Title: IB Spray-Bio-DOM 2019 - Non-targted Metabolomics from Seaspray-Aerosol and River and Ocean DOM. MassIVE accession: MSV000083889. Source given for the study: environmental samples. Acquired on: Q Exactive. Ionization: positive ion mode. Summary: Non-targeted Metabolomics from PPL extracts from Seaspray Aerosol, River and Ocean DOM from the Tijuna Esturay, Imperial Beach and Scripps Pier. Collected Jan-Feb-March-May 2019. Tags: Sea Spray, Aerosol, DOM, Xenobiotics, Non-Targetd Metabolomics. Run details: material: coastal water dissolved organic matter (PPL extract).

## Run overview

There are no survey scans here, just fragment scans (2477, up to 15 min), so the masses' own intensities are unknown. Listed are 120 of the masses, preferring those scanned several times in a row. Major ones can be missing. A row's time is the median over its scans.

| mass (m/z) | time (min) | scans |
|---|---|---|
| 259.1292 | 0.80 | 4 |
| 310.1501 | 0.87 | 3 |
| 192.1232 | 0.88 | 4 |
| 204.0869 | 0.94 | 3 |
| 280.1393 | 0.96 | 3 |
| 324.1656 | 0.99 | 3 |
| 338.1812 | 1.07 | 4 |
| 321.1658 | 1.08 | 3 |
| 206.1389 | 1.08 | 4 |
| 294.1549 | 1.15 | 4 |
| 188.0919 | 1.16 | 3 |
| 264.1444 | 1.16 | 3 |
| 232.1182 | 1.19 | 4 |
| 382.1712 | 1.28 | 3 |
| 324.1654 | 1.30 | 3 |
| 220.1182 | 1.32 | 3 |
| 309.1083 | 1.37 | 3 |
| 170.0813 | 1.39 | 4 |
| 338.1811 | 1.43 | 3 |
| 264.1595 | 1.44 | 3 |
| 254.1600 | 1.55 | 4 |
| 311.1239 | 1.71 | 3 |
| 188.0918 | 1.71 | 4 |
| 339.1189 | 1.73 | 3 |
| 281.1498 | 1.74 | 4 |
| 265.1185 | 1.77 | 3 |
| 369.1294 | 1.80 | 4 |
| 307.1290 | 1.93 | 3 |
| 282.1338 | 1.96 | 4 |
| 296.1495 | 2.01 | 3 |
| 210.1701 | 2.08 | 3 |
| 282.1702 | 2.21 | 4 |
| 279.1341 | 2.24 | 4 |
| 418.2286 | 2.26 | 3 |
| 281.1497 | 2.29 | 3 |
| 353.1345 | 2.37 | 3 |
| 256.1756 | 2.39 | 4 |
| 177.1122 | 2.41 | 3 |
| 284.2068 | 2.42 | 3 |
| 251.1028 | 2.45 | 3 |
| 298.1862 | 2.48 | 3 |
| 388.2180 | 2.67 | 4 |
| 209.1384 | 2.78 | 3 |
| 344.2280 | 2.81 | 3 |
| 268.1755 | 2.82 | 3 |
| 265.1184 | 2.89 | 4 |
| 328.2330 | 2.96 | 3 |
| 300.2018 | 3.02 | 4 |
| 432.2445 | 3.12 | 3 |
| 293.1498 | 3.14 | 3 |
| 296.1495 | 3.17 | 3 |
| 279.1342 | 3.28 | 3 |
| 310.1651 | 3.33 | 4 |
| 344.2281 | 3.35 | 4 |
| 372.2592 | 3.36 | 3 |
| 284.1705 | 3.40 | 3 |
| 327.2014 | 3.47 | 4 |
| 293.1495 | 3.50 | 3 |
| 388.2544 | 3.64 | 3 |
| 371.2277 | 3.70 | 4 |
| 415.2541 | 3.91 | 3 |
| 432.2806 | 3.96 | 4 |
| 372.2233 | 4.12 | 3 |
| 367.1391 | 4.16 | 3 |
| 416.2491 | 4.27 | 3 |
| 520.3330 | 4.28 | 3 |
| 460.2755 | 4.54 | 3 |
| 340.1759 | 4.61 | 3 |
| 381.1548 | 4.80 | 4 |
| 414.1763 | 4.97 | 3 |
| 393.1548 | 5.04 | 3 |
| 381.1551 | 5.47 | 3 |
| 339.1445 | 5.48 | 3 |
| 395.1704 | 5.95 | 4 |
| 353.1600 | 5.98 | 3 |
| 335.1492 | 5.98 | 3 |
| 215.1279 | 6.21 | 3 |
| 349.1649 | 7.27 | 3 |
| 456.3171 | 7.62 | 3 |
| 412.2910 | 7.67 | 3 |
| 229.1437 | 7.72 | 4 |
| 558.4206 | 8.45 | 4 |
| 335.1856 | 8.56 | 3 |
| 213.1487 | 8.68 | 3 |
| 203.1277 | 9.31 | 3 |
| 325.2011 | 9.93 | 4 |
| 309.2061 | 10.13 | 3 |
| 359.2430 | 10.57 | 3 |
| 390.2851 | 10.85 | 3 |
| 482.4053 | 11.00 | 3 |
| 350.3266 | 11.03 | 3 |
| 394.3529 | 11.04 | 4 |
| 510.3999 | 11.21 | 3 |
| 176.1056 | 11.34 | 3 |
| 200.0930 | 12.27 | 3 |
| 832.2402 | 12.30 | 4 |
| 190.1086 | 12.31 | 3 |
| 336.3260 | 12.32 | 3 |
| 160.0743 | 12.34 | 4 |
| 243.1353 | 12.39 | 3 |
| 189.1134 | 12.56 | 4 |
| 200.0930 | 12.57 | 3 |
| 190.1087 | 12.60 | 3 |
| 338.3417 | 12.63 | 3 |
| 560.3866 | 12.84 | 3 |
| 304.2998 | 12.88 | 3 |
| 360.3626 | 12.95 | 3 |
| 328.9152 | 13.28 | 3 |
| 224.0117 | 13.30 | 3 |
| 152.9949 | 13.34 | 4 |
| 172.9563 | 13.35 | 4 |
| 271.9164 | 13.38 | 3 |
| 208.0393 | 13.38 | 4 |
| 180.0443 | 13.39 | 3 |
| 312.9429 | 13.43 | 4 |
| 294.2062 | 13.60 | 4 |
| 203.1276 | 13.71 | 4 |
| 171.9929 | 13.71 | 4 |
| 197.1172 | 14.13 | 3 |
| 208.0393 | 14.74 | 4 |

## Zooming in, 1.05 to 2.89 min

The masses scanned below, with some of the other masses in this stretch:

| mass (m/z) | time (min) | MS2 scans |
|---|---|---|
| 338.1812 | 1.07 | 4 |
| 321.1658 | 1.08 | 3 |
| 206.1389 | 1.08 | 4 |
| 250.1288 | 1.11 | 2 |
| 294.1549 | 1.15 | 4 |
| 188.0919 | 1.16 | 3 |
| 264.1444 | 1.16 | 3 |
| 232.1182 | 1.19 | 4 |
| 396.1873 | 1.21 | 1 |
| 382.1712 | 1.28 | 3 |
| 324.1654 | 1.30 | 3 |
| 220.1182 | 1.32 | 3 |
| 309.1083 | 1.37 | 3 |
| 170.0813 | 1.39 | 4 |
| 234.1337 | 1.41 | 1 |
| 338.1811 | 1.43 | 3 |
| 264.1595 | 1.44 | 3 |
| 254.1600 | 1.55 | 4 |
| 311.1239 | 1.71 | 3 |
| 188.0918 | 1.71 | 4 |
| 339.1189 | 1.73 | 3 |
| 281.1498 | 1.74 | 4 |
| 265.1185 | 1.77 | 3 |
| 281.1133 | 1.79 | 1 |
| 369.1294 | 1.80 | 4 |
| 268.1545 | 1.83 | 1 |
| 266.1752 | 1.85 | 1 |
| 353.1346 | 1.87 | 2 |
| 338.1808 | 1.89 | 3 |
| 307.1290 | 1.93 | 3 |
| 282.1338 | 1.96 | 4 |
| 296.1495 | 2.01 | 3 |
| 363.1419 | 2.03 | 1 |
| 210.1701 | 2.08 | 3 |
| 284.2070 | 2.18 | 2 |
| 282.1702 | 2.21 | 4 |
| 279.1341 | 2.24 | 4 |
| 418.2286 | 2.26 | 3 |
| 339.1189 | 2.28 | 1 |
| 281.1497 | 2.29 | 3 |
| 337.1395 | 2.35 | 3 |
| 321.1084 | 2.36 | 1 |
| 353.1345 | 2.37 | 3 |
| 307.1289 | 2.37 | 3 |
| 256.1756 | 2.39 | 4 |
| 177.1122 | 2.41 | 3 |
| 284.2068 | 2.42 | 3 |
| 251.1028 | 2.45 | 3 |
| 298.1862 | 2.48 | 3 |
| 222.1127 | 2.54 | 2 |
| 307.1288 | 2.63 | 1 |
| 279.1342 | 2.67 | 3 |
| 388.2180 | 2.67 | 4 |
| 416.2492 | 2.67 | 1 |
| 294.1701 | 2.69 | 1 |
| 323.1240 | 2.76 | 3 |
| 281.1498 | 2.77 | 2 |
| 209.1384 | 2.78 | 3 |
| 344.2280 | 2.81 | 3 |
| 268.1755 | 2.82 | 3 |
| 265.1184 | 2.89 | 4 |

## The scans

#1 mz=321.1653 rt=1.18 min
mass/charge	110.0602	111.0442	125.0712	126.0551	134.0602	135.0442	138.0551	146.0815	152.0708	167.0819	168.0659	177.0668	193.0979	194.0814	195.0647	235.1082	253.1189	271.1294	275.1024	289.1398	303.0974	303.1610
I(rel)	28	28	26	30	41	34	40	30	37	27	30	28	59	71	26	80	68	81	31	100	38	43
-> C13H25N2O7+; most likely C13H24N2O7 as [M+H]+. No structure assigned.
Peaks:
  110.0602 = C6H8NO+
  111.0442 = C6H7O2+
  125.0712 = C6H9N2O+
  126.0551 = C6H8NO2+
  134.0602 = C8H8NO+
  135.0442 = C8H7O2+
  138.0551 = C7H8NO2+
  146.0815 = C6H12NO3+
  152.0708 = C8H10NO2+
  167.0819 = C8H11N2O2+
  168.0659 = C8H10NO3+
  193.0979 = C10H13N2O2+
  194.0814 = C10H12NO3+
  195.0647 = C10H11O4+
  235.1082 = C12H15N2O3+
  253.1189 = C12H17N2O4+
  271.1294 = C12H19N2O5+
  289.1398 = C12H21N2O6+

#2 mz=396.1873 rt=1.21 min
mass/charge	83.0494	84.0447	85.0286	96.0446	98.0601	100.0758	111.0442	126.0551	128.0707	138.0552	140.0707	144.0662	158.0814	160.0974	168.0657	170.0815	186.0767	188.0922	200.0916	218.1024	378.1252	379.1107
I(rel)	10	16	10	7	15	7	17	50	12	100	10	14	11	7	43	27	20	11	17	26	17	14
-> [M+H]+ of C16H29NO10; a weak lead is COC1OC(C)C(OC2OC(CO)C(O)C(OC)C2NC(C)=O)C(O)C1O or something close to it. Class: Organooxygen compounds.
Peaks:
  83.0494 = C5H7O+
  84.0447 = C4H6NO+
  85.0286 = C4H5O2+
  96.0446 = C5H6NO+
  98.0601 = C5H8NO+
  100.0758 = C5H10NO+
  111.0442 = C6H7O2+
  126.0551 = C6H8NO2+
  128.0707 = C6H10NO2+
  138.0552 = C7H8NO2+
  140.0707 = C7H10NO2+
  144.0662 = C6H10NO3+
  158.0814 = C7H12NO3+
  160.0974 = C7H14NO3+
  168.0657 = C8H10NO3+
  170.0815 = C8H12NO3+
  186.0767 = C8H12NO4+
  188.0922 = C8H14NO4+
  200.0916 = C9H14NO4+
  218.1024 = C9H16NO5+

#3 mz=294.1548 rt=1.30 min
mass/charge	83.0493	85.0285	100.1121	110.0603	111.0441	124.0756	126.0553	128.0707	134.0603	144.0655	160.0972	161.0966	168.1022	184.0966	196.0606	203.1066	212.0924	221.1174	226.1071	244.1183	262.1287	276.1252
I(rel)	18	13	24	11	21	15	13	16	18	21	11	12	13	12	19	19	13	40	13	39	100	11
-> C12H24NO7+; most likely C12H23NO7 as [M+H]+. No structure assigned.
Peaks:
  83.0493 = C5H7O+
  85.0285 = C4H5O2+
  100.1121 = C6H14N+
  110.0603 = C6H8NO+
  111.0441 = C6H7O2+
  124.0756 = C7H10NO+
  126.0553 = C6H8NO2+
  128.0707 = C6H10NO2+
  134.0603 = C8H8NO+
  144.0655 = C6H10NO3+
  160.0972 = C7H14NO3+
  161.0966 = C11H13O+
  168.1022 = C9H14NO2+
  184.0966 = C9H14NO3+
  196.0606 = C9H10NO4+
  212.0924 = C10H14NO4+
  226.1071 = C11H16NO4+
  244.1183 = C11H18NO5+
  262.1287 = C11H20NO6+

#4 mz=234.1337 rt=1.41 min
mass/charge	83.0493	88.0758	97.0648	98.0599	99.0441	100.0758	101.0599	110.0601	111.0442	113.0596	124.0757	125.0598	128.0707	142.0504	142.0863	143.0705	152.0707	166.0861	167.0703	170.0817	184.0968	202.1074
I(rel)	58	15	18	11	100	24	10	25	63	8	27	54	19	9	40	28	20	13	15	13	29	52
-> [M+H]+ of C10H19NO5; a weak lead is N-(4-hydroxy-2,5-dimethoxy-6-methyloxan-3-yl)acetamide, COC1OC(C)C(OC)C(O)C1NC(C)=O or something close to it. Class: Organooxygen compounds.
Peaks:
  83.0493 = C5H7O+
  88.0758 = C4H10NO+
  97.0648 = C6H9O+
  98.0599 = C5H8NO+
  99.0441 = C5H7O2+
  100.0758 = C5H10NO+
  101.0599 = C5H9O2+
  110.0601 = C6H8NO+
  111.0442 = C6H7O2+
  113.0596 = C6H9O2+
  124.0757 = C7H10NO+
  125.0598 = C7H9O2+
  128.0707 = C6H10NO2+
  142.0863 = C7H12NO2+
  143.0705 = C7H11O3+
  152.0707 = C8H10NO2+
  166.0861 = C9H12NO2+
  167.0703 = C9H11O3+
  170.0817 = C8H12NO3+
  184.0968 = C9H14NO3+
  202.1074 = C9H16NO4+

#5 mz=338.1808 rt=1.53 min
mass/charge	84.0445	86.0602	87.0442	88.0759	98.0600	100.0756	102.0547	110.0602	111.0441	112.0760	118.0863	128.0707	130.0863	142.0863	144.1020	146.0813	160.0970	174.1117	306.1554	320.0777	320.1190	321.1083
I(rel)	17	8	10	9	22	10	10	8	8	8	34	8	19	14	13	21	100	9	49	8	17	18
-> C14H28NO8+; most likely C14H27NO8 as [M+H]+. No structure assigned.
Peaks:
  84.0445 = C4H6NO+
  86.0602 = C4H8NO+
  87.0442 = C4H7O2+
  88.0759 = C4H10NO+
  98.0600 = C5H8NO+
  100.0756 = C5H10NO+
  102.0547 = C4H8NO2+
  110.0602 = C6H8NO+
  111.0441 = C6H7O2+
  112.0760 = C6H10NO+
  118.0863 = C5H12NO2+
  128.0707 = C6H10NO2+
  130.0863 = C6H12NO2+
  142.0863 = C7H12NO2+
  144.1020 = C7H14NO2+
  146.0813 = C6H12NO3+
  160.0970 = C7H14NO3+
  174.1117 = C8H16NO3+
  306.1554 = C13H24NO7+

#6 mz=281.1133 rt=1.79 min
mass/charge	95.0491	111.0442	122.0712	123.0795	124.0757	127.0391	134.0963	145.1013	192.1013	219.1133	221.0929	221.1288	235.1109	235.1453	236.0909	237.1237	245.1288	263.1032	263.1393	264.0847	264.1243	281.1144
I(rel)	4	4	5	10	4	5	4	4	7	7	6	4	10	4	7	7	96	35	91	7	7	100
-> Best ion formula, uncertain: C13H17N2O5+. The call may need more than this one scan.

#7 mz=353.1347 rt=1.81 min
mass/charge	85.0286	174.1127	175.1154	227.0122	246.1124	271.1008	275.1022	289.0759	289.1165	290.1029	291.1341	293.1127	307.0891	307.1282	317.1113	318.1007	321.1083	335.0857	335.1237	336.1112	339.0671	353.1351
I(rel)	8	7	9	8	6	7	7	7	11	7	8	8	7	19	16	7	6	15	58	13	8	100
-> Best ion formula, uncertain: C16H21N2O7+.
Peaks:
  85.0286 = C4H5O2+
  174.1127 = C8H16NO3+
  246.1124 = C14H16NO3+
  275.1022 = C14H15N2O4+
  289.1165 = C12H19NO7+•
  290.1029 = C15H16NO5+
  291.1341 = C15H19N2O4+
  293.1127 = C14H17N2O5+
  307.1282 = C15H19N2O5+
  321.1083 = C15H17N2O6+
  335.1237 = C16H19N2O6+
  353.1351 = precursor

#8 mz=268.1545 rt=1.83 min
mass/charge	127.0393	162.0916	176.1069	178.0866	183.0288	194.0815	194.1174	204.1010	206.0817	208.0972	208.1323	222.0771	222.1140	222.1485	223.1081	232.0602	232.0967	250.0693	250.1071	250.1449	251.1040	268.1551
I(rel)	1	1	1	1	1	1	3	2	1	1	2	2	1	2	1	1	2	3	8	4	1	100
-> Ion formula C14H22NO4+; adduct and structure open.

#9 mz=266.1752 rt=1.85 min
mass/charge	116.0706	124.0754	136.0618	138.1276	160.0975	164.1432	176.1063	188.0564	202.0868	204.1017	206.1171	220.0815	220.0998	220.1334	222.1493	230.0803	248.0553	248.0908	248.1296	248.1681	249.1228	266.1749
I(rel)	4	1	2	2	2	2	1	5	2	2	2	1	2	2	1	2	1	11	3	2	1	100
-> Best ion formula, uncertain: C15H24NO3+.

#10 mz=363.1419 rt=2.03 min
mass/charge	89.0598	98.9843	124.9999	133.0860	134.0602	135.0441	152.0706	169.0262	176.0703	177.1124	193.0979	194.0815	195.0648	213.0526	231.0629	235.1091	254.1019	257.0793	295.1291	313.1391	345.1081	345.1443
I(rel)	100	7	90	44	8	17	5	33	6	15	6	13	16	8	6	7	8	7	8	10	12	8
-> [M+H]+ of C12H27O10P; best candidate, uncertain: hexaethylene glycol monophosphate, O=P(O)(O)OCCOCCOCCOCCOCCOCCO. Class: Organic phosphoric acids and derivatives.
Chance of each structure for C12H27O10P [M+H]+:
  hexaethylene glycol monophosphate, O=P(O)(O)OCCOCCOCCOCCOCCOCCO, p=61%
  bis[2-[2-(2-hydroxyethoxy)ethoxy]ethyl] hydrogen phosphate, O=P(O)(OCCOCCOCCO)OCCOCCOCCO, p=11%
  none of these, p=28%
Peaks:
  89.0598 = C4H9O2+
  98.9843 = H4O4P+
  124.9999 = C2H6O4P+
  133.0860 = C6H13O3+
  135.0441 = C8H7O2+
  169.0262 = C4H10O5P+
  177.1124 = C8H17O4+
  195.0648 = C10H11O4+
  213.0526 = C6H14O6P+
  231.0629 = C6H16O7P+
  235.1091 = C10H20O4P+
  257.0793 = C8H18O7P+

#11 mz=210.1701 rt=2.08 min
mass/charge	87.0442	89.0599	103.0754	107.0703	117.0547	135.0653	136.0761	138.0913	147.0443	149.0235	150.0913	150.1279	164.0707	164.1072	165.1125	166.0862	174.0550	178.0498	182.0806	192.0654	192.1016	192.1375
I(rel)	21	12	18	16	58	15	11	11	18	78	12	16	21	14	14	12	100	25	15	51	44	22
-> Ion formula C9H24NO4+; adduct and structure open. This scan alone may not settle the call.

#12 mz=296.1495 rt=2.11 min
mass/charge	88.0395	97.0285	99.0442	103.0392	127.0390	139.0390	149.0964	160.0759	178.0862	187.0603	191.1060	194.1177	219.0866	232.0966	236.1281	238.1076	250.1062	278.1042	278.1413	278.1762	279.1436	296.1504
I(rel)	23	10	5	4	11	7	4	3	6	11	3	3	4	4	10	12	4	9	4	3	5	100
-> C15H22NO5+; most likely C15H21NO5 as [M+H]+. No structure assigned.
Peaks:
  88.0395 = C3H6NO2+
  97.0285 = C5H5O2+
  99.0442 = C5H7O2+
  103.0392 = C4H7O3+
  127.0390 = C6H7O3+
  139.0390 = C7H7O3+
  149.0964 = C10H13O+
  160.0759 = C10H10NO+
  178.0862 = C10H12NO2+
  187.0603 = C8H11O5+
  191.1060 = C12H15O2+
  194.1177 = C11H16NO2+
  232.0966 = C13H14NO3+
  236.1281 = C13H18NO3+
  238.1076 = C12H16NO4+
  296.1504 = precursor

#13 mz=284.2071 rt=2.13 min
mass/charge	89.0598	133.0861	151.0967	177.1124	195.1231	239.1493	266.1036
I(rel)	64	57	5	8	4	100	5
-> [M+NH4]+ of C12H26O6; best candidate, uncertain: 3,6,9,12,15-Pentaoxaheptadecan-1-ol, CCOCCOCCOCCOCCOCCO. Class: Organooxygen compounds.
Chance of each structure for C12H26O6 [M+NH4]+:
  3,6,9,12,15-Pentaoxaheptadecan-1-ol, CCOCCOCCOCCOCCOCCO, p=54%
  none of these, p=46%
Peaks:
  89.0598 = C4H9O2+
  133.0861 = C6H13O3+
  151.0967 = C6H15O4+
  195.1231 = C8H19O5+
  239.1493 = C10H23O6+

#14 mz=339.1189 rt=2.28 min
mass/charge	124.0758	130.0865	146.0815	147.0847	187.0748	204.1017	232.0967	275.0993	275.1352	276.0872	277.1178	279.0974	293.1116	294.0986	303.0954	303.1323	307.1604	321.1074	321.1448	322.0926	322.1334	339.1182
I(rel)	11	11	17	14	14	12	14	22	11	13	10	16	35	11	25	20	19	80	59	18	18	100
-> C15H19N2O7+; most likely C15H18N2O7 as [M+H]+. No structure assigned.
Peaks:
  124.0758 = C7H10NO+
  130.0865 = C6H12NO2+
  146.0815 = C6H12NO3+
  187.0748 = C12H11O2+
  204.1017 = C12H14NO2+
  232.0967 = C13H14NO3+
  275.0993 = C11H17NO7+•
  276.0872 = C14H14NO5+
  277.1178 = C14H17N2O4+
  279.0974 = C13H15N2O5+
  321.1074 = C15H17N2O6+
  322.0926 = C15H16NO7+
  339.1182 = precursor

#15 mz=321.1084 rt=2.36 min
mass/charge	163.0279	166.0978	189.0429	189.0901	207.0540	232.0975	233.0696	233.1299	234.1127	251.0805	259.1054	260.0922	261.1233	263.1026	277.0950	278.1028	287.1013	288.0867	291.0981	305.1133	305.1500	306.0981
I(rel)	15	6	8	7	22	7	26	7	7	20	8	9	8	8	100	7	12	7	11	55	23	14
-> Ion formula C15H17N2O6+; adduct and structure open. This ion alone may not settle the call.

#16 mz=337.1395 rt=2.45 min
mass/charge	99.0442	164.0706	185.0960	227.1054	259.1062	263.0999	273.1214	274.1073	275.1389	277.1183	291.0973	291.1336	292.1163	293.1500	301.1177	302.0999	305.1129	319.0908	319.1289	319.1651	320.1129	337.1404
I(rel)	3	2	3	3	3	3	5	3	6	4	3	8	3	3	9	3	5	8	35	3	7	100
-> C16H21N2O6+; most likely C16H20N2O6 as [M+H]+. No structure assigned.
Peaks:
  99.0442 = C5H7O2+
  164.0706 = C9H10NO2+
  185.0960 = C13H13O+
  273.1214 = C12H19NO6+•
  274.1073 = C15H16NO4+
  275.1389 = C15H19N2O3+
  277.1183 = C14H17N2O4+
  291.0973 = C14H15N2O5+
  291.1336 = C15H19N2O4+
  293.1500 = C15H21N2O4+
  301.1177 = C16H17N2O4+
  305.1129 = C15H17N2O5+
  319.1289 = C16H19N2O5+
  320.1129 = C16H18NO6+
  337.1404 = precursor

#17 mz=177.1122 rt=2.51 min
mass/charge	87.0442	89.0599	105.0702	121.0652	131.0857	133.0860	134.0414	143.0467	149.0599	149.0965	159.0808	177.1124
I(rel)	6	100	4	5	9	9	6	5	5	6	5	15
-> Ion formula C8H17O4+; adduct and structure open.
Peaks:
  87.0442 = C4H7O2+
  89.0599 = C4H9O2+
  105.0702 = C8H9+
  133.0860 = C6H13O3+
  177.1124 = precursor

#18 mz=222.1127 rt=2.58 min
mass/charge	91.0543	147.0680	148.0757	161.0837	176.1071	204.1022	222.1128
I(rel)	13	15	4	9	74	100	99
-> Ion formula C12H16NO3+; adduct and structure open.
Peaks:
  91.0543 = C7H7+
  147.0680 = C9H9NO+•
  148.0757 = C9H10NO+
  176.1071 = C11H14NO+
  204.1022 = C12H14NO2+
  222.1128 = precursor

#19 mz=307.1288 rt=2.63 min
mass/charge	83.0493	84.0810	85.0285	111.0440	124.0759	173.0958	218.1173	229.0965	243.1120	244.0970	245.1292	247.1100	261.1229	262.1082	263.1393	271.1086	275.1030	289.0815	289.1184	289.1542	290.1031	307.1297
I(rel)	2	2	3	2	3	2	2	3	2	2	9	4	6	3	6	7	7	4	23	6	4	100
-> Ion formula C15H19N2O5+; adduct and structure open.
Peaks:
  83.0493 = C5H7O+
  84.0810 = C5H10N+
  85.0285 = C4H5O2+
  111.0440 = C6H7O2+
  124.0759 = C7H10NO+
  173.0958 = C12H13O+
  218.1173 = C13H16NO2+
  229.0965 = C13H13N2O2+
  243.1120 = C14H15N2O2+
  244.0970 = C14H14NO3+
  245.1292 = C14H17N2O2+
  261.1229 = C14H17N2O3+
  262.1082 = C14H16NO4+
  263.1393 = C14H19N2O3+
  271.1086 = C15H15N2O3+
  275.1030 = C14H15N2O4+
  289.1184 = C15H17N2O4+
  290.1031 = C15H16NO5+
  307.1297 = precursor

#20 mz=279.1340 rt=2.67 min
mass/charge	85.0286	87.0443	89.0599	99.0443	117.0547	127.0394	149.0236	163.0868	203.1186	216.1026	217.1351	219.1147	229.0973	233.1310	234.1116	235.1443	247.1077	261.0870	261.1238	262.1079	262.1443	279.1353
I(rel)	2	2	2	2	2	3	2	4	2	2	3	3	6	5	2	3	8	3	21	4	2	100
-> Ion formula C14H19N2O4+; adduct and structure open.
Peaks:
  85.0286 = C4H5O2+
  87.0443 = C4H7O2+
  99.0443 = C5H7O2+
  117.0547 = C5H9O3+
  127.0394 = C6H7O3+
  149.0236 = C8H5O3+
  163.0868 = C9H11N2O+
  203.1186 = C12H15N2O+
  216.1026 = C13H14NO2+
  229.0973 = C13H13N2O2+
  234.1116 = C13H16NO3+
  235.1443 = C13H19N2O2+
  247.1077 = C13H15N2O3+
  261.1238 = C14H17N2O3+
  262.1079 = C14H16NO4+
  279.1353 = precursor

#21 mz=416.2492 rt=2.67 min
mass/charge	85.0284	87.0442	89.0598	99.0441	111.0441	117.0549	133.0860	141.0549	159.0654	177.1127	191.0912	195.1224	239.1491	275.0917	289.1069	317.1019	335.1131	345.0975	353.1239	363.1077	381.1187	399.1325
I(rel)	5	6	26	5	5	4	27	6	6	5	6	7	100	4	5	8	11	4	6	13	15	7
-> Formula candidates: C17H38NO10+ 0.17. Low-mass fragments fit 159.0654 C7H11O4+, 141.0549 C7H9O3+, 133.0860 C6H13O3+, 99.0441 C5H7O2+, 89.0598 C4H9O2+, 87.0442 C4H7O2+.

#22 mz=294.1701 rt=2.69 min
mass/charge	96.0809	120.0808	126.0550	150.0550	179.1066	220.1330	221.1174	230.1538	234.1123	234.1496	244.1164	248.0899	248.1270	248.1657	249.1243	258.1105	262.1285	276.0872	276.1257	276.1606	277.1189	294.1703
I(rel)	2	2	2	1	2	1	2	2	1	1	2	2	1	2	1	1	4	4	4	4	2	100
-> Ion formula C16H24NO4+; adduct and structure open.
Peaks:
  96.0809 = C6H10N+
  120.0808 = C8H10N+
  126.0550 = C6H8NO2+
  150.0550 = C8H8NO2+
  179.1066 = C11H15O2+
  220.1330 = C13H18NO2+
  221.1174 = C13H17O3+
  230.1538 = C15H20NO+
  234.1123 = C13H16NO3+
  234.1496 = C14H20NO2+
  276.1606 = C16H22NO3+
  294.1703 = precursor

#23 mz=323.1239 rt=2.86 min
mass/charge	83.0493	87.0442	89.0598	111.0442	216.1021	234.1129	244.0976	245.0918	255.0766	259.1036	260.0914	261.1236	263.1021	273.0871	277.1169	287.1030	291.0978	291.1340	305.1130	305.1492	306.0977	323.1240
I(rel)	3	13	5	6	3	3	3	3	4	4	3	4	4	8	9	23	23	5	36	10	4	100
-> Ion formula C15H19N2O6+; adduct and structure open.
Peaks:
  83.0493 = C5H7O+
  87.0442 = C4H7O2+
  89.0598 = C4H9O2+
  111.0442 = C6H7O2+
  216.1021 = C13H14NO2+
  234.1129 = C13H16NO3+
  244.0976 = C14H14NO3+
  245.0918 = C13H13N2O3+
  255.0766 = C14H11N2O3+
  260.0914 = C14H14NO4+
  261.1236 = C14H17N2O3+
  263.1021 = C13H15N2O4+
  273.0871 = C14H13N2O4+
  287.1030 = C15H15N2O4+
  291.0978 = C14H15N2O5+
  305.1130 = C15H17N2O5+
  306.0977 = C15H16NO6+
  323.1240 = precursor

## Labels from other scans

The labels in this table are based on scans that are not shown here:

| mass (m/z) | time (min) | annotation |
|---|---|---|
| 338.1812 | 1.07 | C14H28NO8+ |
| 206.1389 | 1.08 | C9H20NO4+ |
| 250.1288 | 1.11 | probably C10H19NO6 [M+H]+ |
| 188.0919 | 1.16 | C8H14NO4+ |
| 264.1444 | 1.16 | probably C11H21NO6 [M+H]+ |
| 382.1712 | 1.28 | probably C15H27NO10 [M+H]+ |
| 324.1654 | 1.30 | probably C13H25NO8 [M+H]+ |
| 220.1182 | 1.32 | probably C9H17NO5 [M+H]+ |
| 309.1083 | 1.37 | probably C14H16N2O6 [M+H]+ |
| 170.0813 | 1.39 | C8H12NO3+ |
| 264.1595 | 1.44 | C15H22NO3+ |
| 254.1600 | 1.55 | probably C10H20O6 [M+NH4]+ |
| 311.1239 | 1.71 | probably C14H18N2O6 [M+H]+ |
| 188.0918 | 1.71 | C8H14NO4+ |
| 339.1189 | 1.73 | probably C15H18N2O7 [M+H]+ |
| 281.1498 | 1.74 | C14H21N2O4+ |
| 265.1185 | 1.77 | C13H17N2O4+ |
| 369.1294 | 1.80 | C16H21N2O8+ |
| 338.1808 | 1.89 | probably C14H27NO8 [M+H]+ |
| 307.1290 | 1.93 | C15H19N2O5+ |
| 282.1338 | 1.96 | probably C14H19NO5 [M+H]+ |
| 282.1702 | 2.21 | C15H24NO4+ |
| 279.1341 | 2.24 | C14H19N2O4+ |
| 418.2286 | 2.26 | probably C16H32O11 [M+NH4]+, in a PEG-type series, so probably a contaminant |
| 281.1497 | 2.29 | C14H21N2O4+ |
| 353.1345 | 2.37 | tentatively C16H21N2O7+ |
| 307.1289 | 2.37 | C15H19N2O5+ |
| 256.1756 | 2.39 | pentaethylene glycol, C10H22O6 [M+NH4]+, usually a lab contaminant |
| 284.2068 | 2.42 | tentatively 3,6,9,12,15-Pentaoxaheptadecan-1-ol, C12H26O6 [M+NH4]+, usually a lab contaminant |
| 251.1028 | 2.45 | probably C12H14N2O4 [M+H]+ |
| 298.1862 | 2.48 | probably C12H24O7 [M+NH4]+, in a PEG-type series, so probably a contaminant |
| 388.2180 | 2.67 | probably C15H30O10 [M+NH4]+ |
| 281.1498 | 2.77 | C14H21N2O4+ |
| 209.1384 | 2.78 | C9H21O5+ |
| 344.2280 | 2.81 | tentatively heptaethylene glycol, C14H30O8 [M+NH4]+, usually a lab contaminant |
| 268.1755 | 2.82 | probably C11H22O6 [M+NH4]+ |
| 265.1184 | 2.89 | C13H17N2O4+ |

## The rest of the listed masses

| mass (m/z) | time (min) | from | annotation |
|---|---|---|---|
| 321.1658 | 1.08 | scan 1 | probably C13H24N2O7 [M+H]+ |
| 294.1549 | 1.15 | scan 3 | probably C12H23NO7 [M+H]+ |
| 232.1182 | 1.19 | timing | probably [M+H-H2O]+ of the molecule that gives 250.1288 (C10H19NO6) |
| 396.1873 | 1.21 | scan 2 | tentatively COC1OC(C)C(OC2OC(CO)C(O)C(OC)C2NC(C)=O)C(O)C1O or an isomer, C16H29NO10 [M+H]+ |
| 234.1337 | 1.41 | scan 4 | tentatively N-(4-hydroxy-2,5-dimethoxy-6-methyloxan-3-yl)acetamide or an isomer, C10H19NO5 [M+H]+ |
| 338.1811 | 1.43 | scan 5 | probably C14H27NO8 [M+H]+ |
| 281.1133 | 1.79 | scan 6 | tentatively C13H17N2O5+ |
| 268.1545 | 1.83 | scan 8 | probably C14H22NO4+ |
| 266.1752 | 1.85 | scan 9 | tentatively C15H24NO3+ |
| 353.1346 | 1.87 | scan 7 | tentatively C16H21N2O7+ |
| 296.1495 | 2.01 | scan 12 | probably C15H21NO5 [M+H]+ |
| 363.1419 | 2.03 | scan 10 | tentatively hexaethylene glycol monophosphate, C12H27O10P [M+H]+, usually a lab contaminant |
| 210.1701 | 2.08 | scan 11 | probably C9H24NO4+ |
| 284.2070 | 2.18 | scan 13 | tentatively 3,6,9,12,15-Pentaoxaheptadecan-1-ol, C12H26O6 [M+NH4]+, usually a lab contaminant |
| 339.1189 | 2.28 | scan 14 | probably C15H18N2O7 [M+H]+ |
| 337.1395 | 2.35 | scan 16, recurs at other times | probably C16H20N2O6 [M+H]+ (perhaps background, or a peak's tail) |
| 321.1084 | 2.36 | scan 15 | probably C15H17N2O6+ |
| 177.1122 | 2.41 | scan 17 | C8H17O4+ |
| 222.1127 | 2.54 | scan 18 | C12H16NO3+ |
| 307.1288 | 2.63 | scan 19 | C15H19N2O5+ |
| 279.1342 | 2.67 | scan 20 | C14H19N2O4+ |
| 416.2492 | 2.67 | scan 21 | unassigned |
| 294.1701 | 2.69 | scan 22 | C16H24NO4+ |
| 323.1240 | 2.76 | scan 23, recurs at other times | C15H19N2O6+ (perhaps background, or a peak's tail) |

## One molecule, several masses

- At 1.11 min, 2 masses probably come from one molecule, C10H19NO6: 250.1288 [M+H]+ and 232.1182 [M+H-H2O]+.